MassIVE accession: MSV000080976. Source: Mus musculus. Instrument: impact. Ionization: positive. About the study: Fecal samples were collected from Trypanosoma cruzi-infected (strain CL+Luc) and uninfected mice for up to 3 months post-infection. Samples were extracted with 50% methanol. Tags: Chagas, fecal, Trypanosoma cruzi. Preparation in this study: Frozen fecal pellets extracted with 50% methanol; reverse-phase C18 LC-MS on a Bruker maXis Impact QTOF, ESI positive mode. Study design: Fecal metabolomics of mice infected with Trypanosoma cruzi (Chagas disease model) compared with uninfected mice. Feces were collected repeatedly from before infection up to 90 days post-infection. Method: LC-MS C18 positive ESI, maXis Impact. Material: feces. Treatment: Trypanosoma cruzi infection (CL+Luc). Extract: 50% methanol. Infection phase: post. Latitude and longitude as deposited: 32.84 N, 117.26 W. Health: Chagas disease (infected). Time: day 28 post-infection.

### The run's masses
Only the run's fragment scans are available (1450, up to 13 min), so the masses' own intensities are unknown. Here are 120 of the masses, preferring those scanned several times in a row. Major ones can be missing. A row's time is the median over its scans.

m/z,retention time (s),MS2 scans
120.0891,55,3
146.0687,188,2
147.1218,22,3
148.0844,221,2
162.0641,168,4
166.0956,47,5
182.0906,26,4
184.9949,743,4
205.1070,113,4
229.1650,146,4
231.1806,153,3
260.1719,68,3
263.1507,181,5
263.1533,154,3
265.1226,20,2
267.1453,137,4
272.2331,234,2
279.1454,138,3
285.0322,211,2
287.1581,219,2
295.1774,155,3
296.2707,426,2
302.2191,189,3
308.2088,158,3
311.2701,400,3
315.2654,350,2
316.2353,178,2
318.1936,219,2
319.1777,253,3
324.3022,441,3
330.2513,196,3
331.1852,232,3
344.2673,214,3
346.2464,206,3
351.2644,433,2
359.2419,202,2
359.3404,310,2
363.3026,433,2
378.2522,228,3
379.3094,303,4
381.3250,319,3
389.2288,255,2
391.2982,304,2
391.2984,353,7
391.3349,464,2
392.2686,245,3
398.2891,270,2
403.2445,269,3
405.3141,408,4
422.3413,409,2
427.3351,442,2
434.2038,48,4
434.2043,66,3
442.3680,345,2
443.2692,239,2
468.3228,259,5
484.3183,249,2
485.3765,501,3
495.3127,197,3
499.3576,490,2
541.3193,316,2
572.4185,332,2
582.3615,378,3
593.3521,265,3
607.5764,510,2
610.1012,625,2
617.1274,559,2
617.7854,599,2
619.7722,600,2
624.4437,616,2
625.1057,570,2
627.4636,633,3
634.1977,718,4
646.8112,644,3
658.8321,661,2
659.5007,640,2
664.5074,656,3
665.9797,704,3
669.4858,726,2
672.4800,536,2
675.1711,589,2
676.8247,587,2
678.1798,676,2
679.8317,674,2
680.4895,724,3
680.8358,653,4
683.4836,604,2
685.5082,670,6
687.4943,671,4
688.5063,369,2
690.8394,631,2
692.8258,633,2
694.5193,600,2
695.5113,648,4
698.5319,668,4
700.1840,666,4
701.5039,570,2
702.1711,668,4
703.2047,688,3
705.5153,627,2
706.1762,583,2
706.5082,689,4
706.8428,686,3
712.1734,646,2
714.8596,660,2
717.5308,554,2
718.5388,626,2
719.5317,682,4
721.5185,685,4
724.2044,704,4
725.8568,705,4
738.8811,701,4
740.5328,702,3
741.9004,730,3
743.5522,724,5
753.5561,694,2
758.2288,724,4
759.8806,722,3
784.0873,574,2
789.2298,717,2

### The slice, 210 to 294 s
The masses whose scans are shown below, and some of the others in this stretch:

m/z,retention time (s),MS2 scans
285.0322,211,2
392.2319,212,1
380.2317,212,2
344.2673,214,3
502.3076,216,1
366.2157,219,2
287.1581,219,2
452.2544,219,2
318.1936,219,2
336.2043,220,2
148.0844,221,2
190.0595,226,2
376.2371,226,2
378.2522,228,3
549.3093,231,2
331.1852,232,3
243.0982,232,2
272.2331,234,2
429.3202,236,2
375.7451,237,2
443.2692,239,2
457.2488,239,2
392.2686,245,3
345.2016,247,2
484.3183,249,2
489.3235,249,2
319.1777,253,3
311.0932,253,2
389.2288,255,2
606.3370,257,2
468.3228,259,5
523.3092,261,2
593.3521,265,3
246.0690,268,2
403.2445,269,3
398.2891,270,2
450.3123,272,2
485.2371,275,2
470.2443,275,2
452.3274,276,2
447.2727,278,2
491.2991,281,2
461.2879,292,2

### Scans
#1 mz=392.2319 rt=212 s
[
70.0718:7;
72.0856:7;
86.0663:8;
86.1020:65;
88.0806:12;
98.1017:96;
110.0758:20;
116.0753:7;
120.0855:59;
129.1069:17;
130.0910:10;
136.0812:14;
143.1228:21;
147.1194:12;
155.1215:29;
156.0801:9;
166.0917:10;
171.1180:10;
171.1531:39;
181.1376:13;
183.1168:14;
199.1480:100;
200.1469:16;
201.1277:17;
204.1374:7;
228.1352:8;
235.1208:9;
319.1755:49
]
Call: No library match. No confident formula.

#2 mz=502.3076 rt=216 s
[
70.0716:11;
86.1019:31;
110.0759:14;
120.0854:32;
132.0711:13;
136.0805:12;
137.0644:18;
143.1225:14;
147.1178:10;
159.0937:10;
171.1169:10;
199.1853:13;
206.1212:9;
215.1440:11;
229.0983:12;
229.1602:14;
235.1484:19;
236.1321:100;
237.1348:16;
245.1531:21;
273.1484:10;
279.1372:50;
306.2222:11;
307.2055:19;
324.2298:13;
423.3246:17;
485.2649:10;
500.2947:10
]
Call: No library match. No confident formula.

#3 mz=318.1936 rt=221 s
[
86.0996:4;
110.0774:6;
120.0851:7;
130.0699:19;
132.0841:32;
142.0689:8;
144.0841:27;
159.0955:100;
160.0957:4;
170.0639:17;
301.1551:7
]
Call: Ion formula probably C15H28NO6+. This spectrum alone may not be enough to confirm it. Some main peaks are unassigned, so the spectrum may be mixed.

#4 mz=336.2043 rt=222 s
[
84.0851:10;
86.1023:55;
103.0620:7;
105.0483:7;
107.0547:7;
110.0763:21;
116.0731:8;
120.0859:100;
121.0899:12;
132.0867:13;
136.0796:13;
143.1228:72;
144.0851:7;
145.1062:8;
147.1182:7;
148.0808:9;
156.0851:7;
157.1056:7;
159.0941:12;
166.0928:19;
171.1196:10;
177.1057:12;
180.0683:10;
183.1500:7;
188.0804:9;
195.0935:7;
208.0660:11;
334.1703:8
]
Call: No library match. No confident formula.

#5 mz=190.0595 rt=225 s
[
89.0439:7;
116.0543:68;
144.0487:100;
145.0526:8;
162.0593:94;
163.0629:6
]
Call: Reads as aluminium adduct ion (AlC10H11O2+).

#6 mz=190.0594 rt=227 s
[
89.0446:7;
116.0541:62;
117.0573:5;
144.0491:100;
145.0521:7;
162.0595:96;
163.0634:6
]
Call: Reads as aluminium adduct ion (AlC10H11O2+).

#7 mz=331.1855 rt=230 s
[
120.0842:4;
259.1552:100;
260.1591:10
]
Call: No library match. Candidate ion formulas, none certain: C19H27N2OS+, score 0.15.

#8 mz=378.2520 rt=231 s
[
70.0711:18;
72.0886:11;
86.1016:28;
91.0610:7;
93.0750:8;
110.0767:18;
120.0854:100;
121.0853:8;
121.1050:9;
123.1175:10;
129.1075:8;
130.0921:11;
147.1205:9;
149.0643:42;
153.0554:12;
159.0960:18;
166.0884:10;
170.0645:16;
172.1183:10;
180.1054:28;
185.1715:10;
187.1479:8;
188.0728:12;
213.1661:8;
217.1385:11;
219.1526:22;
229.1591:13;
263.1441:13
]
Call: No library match. No confident formula.

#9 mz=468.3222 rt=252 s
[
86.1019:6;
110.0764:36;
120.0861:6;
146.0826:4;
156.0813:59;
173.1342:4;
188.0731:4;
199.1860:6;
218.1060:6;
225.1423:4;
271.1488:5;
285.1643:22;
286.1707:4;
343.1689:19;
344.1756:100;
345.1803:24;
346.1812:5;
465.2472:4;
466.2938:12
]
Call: Ion formula probably C28H42N3O3+. A better scan would help confirm this. Some main peaks are unassigned, so the spectrum may be mixed.

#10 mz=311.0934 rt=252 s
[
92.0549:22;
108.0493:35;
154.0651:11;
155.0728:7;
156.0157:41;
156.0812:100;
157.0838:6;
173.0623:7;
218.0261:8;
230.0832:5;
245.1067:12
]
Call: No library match. No confident formula.

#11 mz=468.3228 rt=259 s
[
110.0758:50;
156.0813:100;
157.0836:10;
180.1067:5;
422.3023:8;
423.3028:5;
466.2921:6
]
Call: [M+H]+ of C28H41N3O3; a weak lead is CCC=CCC=CCC=CCC=CCC=CCCCCCC(=O)NC(Cc1ncc[nH]1)C(=O)O or something close to it. A better scan would help confirm this.
Peak assignments: 156.0813 C11H10N+ | 423.3028 C27H39N2O2+ (loss of CH3NO)
Chance of each structure for C28H41N3O3 [M+H]+: 21% CCC=CCC=CCC=CCC=CCC=CCCCCCC(=O)NC(Cc1ncc[nH]1)C(=O)O | 79% other

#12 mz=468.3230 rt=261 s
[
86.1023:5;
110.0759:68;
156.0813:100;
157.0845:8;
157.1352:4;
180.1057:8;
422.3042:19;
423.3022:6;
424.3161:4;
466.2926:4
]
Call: [M+H]+ of C28H41N3O3; a weak lead is CCC=CCC=CCC=CCC=CCC=CCCCCCC(=O)NC(Cc1ncc[nH]1)C(=O)O or something close to it. A better scan would help confirm this.
Peak assignments: 156.0813 C11H10N+ | 157.1352 C8H17N2O+ | 423.3022 C27H39N2O2+ (loss of CH3NO)
Chance of each structure for C28H41N3O3 [M+H]+: 21% CCC=CCC=CCC=CCC=CCC=CCCCCCC(=O)NC(Cc1ncc[nH]1)C(=O)O | 79% other

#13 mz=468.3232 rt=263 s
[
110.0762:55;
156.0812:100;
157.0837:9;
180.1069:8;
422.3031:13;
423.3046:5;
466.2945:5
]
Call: [M+H]+ of C28H41N3O3; a weak lead is CCC=CCC=CCC=CCC=CCC=CCCCCCC(=O)NC(Cc1ncc[nH]1)C(=O)O or something close to it. A better scan would help confirm this.
Peak assignments: 156.0812 C11H10N+
Chance of each structure for C28H41N3O3 [M+H]+: 21% CCC=CCC=CCC=CCC=CCC=CCCCCCC(=O)NC(Cc1ncc[nH]1)C(=O)O | 79% other

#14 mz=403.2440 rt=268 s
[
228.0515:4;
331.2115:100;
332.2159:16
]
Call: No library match. Candidate ion formulas, none certain: C23H35N2O2S+, score 0.11.

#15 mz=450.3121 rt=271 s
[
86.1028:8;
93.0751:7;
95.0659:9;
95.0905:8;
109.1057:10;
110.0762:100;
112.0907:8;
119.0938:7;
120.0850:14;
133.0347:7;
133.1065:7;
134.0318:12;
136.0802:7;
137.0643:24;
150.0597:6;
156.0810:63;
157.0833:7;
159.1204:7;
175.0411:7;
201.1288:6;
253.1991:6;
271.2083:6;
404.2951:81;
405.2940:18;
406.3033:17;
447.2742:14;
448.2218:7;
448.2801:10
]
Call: Ion formula probably C28H40N3O2+. Another ion of the same compound would help confirm this.

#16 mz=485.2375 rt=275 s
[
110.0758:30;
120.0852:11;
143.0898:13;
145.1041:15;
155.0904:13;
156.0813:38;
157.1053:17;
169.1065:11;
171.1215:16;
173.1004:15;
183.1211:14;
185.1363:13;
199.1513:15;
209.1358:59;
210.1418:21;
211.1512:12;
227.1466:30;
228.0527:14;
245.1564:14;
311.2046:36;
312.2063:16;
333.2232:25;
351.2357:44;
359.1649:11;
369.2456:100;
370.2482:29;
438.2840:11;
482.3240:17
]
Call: Ion formula probably C24H38O8P+. Some main peaks are unassigned, so the spectrum may be mixed.

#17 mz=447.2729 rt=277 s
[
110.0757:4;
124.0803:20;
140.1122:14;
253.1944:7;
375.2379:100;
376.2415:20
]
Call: Ion formula probably C24H40NaO6+. Another ion of the same compound would help confirm this. Some main peaks are unassigned, so the spectrum may be mixed.

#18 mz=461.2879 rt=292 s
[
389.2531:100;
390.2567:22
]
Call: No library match. Candidate ion formulas, none certain: C22H41N2O8+, score 0.12.

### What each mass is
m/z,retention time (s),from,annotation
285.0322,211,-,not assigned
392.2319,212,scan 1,not assigned
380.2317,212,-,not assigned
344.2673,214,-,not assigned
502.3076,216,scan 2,not assigned
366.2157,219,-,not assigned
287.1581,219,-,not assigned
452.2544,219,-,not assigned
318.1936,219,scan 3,tentatively C15H28NO6+ (the spectrum may be mixed)
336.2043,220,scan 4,not assigned
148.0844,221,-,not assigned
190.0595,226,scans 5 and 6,probably an aluminium adduct ion
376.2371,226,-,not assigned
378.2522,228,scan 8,not assigned
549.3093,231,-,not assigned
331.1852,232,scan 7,not assigned
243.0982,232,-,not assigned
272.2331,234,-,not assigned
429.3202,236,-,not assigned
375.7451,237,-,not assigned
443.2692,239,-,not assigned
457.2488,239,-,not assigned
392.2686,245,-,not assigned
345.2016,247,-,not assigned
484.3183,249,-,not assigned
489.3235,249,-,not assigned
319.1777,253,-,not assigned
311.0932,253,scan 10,not assigned
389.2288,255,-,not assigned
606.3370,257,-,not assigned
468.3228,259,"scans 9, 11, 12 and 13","tentatively CCC=CCC=CCC=CCC=CCC=CCCCCCC(=O)NC(Cc1ncc[nH]1)C(=O)O or an isomer, C28H41N3O3 [M+H]+"
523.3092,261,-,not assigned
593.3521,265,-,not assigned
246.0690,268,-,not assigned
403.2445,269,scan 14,not assigned
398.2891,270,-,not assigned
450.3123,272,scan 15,tentatively C28H40N3O2+
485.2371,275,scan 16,tentatively C24H38O8P+ (the spectrum may be mixed)
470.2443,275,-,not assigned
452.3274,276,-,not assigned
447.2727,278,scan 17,tentatively C24H40NaO6+ (the spectrum may be mixed)
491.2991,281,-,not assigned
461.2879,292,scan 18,not assigned